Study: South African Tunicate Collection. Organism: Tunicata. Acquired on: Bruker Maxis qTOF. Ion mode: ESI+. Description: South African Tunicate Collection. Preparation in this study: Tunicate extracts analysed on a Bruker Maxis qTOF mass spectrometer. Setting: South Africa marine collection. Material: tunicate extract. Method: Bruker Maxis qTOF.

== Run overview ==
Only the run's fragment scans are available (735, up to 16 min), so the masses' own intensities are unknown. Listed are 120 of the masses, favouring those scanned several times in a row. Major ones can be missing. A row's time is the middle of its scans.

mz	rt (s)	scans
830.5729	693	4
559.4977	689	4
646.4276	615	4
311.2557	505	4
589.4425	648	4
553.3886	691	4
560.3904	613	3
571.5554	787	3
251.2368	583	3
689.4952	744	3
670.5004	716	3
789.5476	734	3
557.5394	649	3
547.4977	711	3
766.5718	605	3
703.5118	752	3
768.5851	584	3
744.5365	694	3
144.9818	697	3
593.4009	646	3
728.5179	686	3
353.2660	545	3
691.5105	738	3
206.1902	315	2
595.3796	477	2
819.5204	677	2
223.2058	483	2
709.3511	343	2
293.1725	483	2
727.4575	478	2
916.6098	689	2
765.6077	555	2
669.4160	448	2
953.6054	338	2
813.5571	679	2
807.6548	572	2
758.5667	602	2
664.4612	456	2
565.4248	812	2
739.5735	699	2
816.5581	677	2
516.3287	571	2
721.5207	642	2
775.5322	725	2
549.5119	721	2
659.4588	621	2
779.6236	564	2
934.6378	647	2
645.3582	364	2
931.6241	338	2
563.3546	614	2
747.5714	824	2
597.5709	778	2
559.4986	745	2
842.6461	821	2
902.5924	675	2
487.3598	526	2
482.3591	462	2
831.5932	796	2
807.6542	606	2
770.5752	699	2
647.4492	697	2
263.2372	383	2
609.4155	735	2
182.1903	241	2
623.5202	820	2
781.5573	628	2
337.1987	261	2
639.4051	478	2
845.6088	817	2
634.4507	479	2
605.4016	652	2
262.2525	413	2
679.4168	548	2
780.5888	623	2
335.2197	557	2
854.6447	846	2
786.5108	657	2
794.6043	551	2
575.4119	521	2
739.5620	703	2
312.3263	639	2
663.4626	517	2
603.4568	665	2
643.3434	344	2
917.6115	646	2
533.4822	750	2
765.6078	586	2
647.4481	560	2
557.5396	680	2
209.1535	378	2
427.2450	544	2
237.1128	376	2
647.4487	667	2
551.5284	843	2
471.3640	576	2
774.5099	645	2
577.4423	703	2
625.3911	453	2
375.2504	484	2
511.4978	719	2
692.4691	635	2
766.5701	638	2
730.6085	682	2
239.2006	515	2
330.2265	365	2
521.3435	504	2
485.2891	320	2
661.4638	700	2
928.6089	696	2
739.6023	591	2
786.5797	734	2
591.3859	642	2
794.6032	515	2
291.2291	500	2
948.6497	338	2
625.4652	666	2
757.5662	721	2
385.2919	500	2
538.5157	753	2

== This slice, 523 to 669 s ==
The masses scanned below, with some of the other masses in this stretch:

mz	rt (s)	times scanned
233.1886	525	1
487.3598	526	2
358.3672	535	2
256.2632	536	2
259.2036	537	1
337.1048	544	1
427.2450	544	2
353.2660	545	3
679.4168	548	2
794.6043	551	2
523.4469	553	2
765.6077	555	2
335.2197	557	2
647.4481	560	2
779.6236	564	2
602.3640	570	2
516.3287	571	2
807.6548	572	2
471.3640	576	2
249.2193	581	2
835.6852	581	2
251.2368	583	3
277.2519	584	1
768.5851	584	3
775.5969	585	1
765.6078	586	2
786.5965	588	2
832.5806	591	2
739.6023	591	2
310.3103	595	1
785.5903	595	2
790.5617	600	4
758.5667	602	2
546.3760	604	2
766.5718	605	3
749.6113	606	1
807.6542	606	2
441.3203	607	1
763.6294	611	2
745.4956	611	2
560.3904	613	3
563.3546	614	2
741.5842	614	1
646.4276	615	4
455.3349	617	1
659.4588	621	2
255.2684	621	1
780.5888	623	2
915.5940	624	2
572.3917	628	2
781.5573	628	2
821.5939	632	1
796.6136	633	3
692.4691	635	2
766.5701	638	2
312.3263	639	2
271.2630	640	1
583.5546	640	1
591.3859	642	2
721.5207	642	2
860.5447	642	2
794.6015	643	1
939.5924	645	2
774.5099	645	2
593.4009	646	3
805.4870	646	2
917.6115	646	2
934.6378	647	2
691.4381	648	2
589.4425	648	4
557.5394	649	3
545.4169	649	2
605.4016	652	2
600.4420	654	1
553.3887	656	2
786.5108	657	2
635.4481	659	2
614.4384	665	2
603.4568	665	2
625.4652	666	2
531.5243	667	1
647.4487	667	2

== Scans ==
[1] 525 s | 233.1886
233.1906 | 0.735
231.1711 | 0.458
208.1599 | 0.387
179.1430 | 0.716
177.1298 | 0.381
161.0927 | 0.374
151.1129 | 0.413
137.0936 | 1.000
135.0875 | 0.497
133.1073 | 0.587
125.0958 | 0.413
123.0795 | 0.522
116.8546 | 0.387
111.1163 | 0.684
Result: Best ion formula, uncertain: C16H25O+. A better scan would help confirm this.

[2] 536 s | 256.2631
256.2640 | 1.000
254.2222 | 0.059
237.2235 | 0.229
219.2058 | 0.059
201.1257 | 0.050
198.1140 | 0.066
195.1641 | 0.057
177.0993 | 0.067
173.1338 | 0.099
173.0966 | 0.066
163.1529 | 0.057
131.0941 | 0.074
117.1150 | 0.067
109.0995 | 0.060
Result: Best ion formula, uncertain: C16H34NO+. A better scan would help confirm this.

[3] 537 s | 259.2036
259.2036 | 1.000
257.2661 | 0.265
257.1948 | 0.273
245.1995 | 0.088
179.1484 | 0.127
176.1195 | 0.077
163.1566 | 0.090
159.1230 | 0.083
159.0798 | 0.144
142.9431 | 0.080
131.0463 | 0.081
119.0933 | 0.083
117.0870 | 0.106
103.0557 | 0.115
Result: Formula: undetermined. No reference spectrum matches.

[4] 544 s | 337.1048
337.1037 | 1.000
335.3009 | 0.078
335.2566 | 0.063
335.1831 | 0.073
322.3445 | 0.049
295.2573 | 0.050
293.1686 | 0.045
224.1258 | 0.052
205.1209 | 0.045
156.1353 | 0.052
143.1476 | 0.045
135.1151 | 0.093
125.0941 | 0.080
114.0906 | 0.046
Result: Best ion formula, uncertain: C18H18NaO5+.

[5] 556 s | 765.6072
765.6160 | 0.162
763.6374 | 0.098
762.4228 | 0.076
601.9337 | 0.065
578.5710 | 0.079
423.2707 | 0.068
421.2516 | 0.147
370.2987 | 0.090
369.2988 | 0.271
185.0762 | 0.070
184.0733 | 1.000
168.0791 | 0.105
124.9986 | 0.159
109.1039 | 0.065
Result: Best ion formula, uncertain: C41H86N2O8P+.
Annotated peaks:
124.9986 C4HN2O3+
168.0791 C5H15NO3P+
184.0733 C5H15NO4P+
369.2988 C22H41O4+
765.6160 C41H86N2O8P+ precursor

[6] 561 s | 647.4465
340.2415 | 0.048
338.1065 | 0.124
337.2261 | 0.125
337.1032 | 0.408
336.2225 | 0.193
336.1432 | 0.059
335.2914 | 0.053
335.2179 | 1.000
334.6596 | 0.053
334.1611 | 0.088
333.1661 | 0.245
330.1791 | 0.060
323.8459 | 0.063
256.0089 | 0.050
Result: Ion formula C36H64NaO8+; adduct and structure open.

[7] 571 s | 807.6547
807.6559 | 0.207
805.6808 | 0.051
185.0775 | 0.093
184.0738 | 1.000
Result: Ion formula C44H92N2O8P+; adduct and structure open. Class: Glycerophospholipids. A better scan would help confirm this.
Annotated peaks:
184.0738 C5H15NO4P+
807.6559 C44H92N2O8P+ precursor

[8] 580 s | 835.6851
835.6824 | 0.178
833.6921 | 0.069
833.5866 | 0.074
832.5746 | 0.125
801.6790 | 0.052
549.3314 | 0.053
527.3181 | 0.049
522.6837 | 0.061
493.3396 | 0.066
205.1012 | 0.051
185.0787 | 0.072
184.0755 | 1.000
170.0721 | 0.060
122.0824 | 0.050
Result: Best ion formula, uncertain: C46H96N2O8P+.
Annotated peaks:
122.0824 C4H12NO3+
184.0755 C12H10NO+
205.1012 C16H13+
493.3396 C24H50N2O6P+
835.6824 C46H96N2O8P+ precursor

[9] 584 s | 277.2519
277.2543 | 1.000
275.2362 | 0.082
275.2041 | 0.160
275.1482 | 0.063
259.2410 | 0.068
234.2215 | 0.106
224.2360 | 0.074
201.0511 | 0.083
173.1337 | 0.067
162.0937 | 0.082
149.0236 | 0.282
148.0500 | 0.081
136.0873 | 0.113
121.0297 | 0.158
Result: Best ion formula, uncertain: C19H33O+. A better scan would help confirm this.

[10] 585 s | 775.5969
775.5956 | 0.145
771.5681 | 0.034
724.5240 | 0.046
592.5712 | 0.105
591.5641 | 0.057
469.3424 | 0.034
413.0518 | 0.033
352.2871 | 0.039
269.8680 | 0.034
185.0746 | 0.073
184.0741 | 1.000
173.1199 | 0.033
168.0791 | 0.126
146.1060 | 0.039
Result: Best ion formula, uncertain: C42H84N2O8P+. A better scan would help confirm this.
Annotated peaks:
168.0791 C5H15NO3P+
184.0741 C5H15NO4P+
775.5956 C42H84N2O8P+ precursor

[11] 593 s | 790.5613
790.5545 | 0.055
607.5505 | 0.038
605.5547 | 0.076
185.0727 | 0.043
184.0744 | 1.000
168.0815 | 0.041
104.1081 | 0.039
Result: Likely formula C42H80NO10P ([M+H]+, ion C42H81NO10P+). Class: Glycerophospholipids.
Annotated peaks:
168.0815 C12H10N+
184.0744 C5H15NO4P+
605.5547 C39H73O4+
790.5545 C42H81NO10P+ precursor

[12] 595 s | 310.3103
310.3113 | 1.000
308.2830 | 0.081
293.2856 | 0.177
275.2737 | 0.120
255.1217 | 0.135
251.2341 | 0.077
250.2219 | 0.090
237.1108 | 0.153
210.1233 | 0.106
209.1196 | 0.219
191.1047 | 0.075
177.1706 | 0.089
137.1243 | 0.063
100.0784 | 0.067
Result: Best ion formula, uncertain: C20H40NO+.

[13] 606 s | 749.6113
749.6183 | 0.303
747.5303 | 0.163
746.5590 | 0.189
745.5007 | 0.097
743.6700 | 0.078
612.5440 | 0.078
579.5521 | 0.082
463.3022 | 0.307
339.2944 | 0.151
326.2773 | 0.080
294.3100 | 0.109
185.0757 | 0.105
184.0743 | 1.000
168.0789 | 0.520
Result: A weak lead: PC O-33:1, C41H82NO7P, [M+NH4]+. A better scan would help confirm this.
Annotated peaks:
168.0789 C5H15NO3P+
184.0743 C5H15NO4P+
749.6183 C41H86N2O7P+ precursor

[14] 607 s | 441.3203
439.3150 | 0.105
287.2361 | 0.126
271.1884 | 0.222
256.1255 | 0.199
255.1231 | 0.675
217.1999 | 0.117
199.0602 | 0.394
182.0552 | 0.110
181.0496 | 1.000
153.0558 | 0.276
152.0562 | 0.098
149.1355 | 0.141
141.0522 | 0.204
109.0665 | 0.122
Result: Best ion formula, uncertain: C25H45O6+. This spectrum alone may not be enough to confirm it.
Possible structures for C25H44O6 [M+H]+ (probability):
0.15 CCCCCCC(C)(C)c1ccc(OCCOCCOCCOCCOCCO)cc1
0.08 CCCCCCCCCc1ccc(OCCOCCOCCOCCOCCO)cc1
0.77 something else
Annotated peaks:
153.0558 C8H9O3+
181.0496 C9H9O4+
199.0602 C9H11O5+
255.1231 C13H19O5+

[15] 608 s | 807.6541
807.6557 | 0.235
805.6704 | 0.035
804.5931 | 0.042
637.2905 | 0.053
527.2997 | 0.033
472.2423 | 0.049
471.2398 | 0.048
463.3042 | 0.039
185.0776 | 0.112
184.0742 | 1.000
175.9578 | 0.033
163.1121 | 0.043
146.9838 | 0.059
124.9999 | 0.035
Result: Best ion formula, uncertain: C44H92N2O8P+.
Annotated peaks:
146.9838 C4H4O4P+
163.1121 C11H15O+
184.0742 C5H15NO4P+
807.6557 C44H92N2O8P+ precursor

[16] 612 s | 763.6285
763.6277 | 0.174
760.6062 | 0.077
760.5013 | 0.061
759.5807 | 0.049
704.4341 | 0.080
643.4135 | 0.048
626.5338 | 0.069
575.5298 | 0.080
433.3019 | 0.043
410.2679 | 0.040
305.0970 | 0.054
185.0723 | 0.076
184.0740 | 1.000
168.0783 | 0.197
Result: A weak lead: PC O-34:1, C42H84NO7P, [M+NH4]+.
Annotated peaks:
168.0783 C5H15NO3P+
184.0740 C5H15NO4P+
763.6277 C42H88N2O7P+ precursor

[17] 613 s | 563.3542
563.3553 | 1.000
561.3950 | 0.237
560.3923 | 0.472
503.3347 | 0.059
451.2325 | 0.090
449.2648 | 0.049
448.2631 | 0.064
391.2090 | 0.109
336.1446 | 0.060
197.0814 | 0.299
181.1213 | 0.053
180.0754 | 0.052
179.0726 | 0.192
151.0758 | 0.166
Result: Best ion formula, uncertain: C30H52NaO8+.

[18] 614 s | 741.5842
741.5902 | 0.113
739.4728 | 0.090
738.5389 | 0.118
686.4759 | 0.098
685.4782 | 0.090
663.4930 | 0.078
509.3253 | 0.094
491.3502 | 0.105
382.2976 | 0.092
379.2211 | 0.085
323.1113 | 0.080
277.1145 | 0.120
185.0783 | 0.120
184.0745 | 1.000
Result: Best ion formula, uncertain: C42H82N2O6P+. A better scan would help confirm this.
Annotated peaks:
491.3502 C26H52O6P+
741.5902 C42H82N2O6P+ precursor

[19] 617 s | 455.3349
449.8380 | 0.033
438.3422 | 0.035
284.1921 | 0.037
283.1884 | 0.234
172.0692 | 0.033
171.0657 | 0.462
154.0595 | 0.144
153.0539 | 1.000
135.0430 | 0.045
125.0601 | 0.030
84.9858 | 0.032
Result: Best ion formula, uncertain: C26H47O6+. Another ion of the same compound would help confirm this.
Annotated peaks:
153.0539 C8H9O3+
171.0657 C8H11O4+

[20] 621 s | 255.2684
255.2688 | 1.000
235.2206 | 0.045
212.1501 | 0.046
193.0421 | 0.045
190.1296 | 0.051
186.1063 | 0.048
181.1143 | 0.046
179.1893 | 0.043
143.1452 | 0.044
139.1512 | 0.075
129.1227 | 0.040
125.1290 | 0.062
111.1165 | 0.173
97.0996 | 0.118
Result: Best ion formula, uncertain: C17H35O+.

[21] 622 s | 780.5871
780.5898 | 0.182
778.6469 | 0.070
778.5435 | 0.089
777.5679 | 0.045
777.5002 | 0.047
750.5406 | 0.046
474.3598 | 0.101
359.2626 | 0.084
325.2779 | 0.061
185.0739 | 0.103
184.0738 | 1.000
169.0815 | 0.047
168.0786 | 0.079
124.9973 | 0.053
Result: Best ion formula, uncertain: C45H83NO7P+.
Annotated peaks:
168.0786 C5H15NO3P+
184.0738 C5H15NO4P+
474.3598 C29H48NO4+
750.5406 C43H77NO7P+ (loss of C2H6)
780.5898 C45H83NO7P+ precursor

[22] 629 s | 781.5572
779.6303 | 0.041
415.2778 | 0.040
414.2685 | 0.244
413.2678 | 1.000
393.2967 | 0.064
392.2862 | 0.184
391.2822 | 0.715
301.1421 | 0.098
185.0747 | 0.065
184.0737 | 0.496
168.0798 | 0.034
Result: Ion formula C44H79NO8P+; adduct and structure open. What was isolated is the M+1 isotope of that ion.

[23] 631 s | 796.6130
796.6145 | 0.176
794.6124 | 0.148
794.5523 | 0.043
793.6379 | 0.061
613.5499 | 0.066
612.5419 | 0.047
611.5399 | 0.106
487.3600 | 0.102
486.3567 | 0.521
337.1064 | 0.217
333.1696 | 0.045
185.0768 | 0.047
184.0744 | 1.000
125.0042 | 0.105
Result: A weak lead: PC O-38:5, C46H84NO7P, [M+H]+. What was isolated is the M+2 isotope of that ion.

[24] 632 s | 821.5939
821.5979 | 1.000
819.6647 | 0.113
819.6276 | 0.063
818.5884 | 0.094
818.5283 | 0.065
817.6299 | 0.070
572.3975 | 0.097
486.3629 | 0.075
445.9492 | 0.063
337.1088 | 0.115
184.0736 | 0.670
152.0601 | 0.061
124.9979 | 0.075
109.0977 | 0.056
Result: A weak lead: PS 37:1, C43H82NO10P, [M+NH4]+. A better scan would help confirm this.
Annotated peaks:
124.9979 C4HN2O3+
184.0736 C5H15NO4P+
821.5979 C43H86N2O10P+ precursor

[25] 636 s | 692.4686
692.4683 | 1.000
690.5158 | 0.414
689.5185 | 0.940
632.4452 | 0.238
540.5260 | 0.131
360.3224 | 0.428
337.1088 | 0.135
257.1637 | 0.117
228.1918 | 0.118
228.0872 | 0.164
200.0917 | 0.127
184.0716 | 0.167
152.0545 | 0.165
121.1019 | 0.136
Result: Mass differences fit C2H4O2 to 632.4452. Small ions: 121.1019 C9H13+. Formula: undetermined. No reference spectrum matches.

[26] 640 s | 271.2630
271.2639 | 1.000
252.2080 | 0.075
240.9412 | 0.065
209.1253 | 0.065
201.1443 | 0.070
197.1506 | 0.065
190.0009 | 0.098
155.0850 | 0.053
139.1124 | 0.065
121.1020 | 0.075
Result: Best ion formula, uncertain: C17H35O2+.

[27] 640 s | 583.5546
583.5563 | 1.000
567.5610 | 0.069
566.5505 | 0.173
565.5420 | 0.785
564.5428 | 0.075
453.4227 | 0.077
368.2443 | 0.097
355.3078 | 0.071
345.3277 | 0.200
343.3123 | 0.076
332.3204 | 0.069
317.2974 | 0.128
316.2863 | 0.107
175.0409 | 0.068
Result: Tentative formulas, best first: C39H71N2O+ 0.88. The first would be C39H70N2O as [M+H]+. Under C39H71N2O+: fragments: 565.5420 C39H69N2+, 453.4227 C31H53N2+, 345.3277 C23H41N2+, 343.3123 C23H39N2+, 317.2974 C21H37N2+. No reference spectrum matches.

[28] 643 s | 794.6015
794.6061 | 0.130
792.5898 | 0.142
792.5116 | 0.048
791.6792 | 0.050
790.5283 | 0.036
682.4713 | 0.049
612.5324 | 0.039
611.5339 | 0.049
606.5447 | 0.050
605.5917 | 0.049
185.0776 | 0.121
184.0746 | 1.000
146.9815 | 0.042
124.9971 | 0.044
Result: Likely formula C46H84NO7P ([M+H]+, ion C46H85NO7P+). Class: Glycerophospholipids.
Annotated peaks:
606.5447 C38H72NO4+
794.6061 C46H85NO7P+ precursor

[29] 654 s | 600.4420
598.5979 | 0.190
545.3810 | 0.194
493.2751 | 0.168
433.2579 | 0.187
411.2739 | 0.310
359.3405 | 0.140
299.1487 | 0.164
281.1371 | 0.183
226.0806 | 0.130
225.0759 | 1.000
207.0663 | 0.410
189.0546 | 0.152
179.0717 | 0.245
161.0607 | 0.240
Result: Best ion formula, uncertain: C33H62NO8+. Another ion of the same compound would help confirm this.
Annotated peaks:
161.0607 C10H9O2+
179.0717 C10H11O3+
189.0546 C11H9O3+
207.0663 C11H11O4+
225.0759 C11H13O5+
281.1371 C15H21O5+
299.1487 C15H23O6+
411.2739 C23H39O6+

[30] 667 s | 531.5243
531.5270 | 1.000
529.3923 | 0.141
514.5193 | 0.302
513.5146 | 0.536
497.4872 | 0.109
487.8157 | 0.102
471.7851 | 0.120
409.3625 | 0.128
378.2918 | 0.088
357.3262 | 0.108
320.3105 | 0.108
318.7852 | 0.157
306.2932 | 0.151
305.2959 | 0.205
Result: Mass differences fit H2O to 513.5146. Tentative formulas, best first: C35H67N2O+ 0.62. The first would be C35H66N2O as [M+H]+. Under C35H67N2O+: assigned product ions: 513.5146 C35H65N2+, 497.4872 C34H61N2+, 305.2959 C20H37N2+. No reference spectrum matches.

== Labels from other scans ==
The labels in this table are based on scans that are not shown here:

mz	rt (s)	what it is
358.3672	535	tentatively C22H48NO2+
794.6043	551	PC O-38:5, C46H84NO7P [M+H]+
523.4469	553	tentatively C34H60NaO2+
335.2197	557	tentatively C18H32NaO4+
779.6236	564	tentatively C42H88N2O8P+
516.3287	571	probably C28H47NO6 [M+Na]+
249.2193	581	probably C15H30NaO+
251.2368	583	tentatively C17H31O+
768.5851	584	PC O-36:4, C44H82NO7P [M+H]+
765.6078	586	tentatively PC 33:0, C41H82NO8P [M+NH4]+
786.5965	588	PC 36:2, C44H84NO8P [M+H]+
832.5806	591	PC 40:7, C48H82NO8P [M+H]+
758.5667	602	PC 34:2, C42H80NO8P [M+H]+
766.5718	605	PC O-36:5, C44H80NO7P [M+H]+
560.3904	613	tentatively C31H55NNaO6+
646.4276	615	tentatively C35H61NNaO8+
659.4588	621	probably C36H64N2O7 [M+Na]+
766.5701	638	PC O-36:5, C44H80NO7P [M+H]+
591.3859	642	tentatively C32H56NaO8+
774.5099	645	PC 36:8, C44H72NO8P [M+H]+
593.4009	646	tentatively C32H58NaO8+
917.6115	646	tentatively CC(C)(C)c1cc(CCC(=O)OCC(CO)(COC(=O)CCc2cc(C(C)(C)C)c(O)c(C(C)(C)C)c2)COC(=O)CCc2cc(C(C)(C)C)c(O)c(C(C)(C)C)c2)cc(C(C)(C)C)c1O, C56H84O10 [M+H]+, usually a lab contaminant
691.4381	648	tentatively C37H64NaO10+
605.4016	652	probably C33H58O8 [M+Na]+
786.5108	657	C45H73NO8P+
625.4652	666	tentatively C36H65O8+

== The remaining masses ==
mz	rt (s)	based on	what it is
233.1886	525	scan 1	tentatively C16H25O+
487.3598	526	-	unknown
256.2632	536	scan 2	tentatively C16H34NO+
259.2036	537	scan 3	unknown
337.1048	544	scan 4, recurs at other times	tentatively C18H18NaO5+ (perhaps background, or a peak's tail)
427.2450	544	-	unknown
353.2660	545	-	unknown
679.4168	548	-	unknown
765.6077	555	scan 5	tentatively C41H86N2O8P+
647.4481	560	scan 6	probably C36H64NaO8+
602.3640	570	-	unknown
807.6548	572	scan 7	probably C44H92N2O8P+
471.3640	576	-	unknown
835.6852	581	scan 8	tentatively C46H96N2O8P+
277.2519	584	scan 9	tentatively C19H33O+
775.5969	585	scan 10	tentatively C42H84N2O8P+
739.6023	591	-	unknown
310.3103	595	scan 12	tentatively C20H40NO+
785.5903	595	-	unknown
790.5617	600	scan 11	probably C42H80NO10P [M+H]+
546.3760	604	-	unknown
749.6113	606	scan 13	tentatively PC O-33:1, C41H82NO7P [M+NH4]+
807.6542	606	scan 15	tentatively C44H92N2O8P+
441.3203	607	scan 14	tentatively C25H45O6+
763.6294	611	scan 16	tentatively PC O-34:1, C42H84NO7P [M+NH4]+
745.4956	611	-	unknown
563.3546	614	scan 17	tentatively C30H52NaO8+
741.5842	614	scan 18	tentatively C42H82N2O6P+
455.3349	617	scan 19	tentatively C26H47O6+
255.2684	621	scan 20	tentatively C17H35O+
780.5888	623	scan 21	tentatively C45H83NO7P+
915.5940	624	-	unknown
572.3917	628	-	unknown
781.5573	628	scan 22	perhaps an isotope peak of C44H79NO8P+
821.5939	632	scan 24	tentatively PS 37:1, C43H82NO10P [M+NH4]+
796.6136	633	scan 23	perhaps an isotope peak of C46H85NO7P+
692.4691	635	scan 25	unknown
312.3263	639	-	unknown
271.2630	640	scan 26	tentatively C17H35O2+
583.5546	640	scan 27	unknown
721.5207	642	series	likely a PEG-type polymer or detergent, in a series with steps of C2H4O
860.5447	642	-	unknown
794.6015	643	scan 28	probably C46H84NO7P [M+H]+
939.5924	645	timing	probably [M+Na]+ of the molecule that gives 917.6115 (C56H84O10), usually a lab contaminant
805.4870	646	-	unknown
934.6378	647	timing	probably [M+NH4]+ of the molecule that gives 917.6115 (C56H84O10), usually a lab contaminant
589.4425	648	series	likely a PEG-type polymer or detergent, in a series with steps of C2H4O
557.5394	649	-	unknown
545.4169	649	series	likely a PEG-type polymer or detergent, in a series with steps of C2H4O
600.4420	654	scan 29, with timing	probably [M+NH4]+ of the molecule that gives 605.4016 (C33H58O8)
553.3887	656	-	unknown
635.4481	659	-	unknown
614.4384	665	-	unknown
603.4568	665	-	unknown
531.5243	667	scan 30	unknown
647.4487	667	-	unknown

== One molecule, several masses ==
- At 646 s, 3 masses probably come from one molecule, tentatively CC(C)(C)c1cc(CCC(=O)OCC(CO)(COC(=O)CCc2cc(C(C)(C)C)c(O)c(C(C)(C)C)c2)COC(=O)CCc2cc(C(C)(C)C)c(O)c(C(C)(C)C)c2)cc(C(C)(C)C)c1O (C56H84O10), usually a lab contaminant: 917.6115 [M+H]+, 939.5924 [M+Na]+ and 934.6378 [M+NH4]+.
- At 652 s, 2 masses probably come from one molecule, C33H58O8: 605.4016 [M+Na]+ and 600.4420 [M+NH4]+.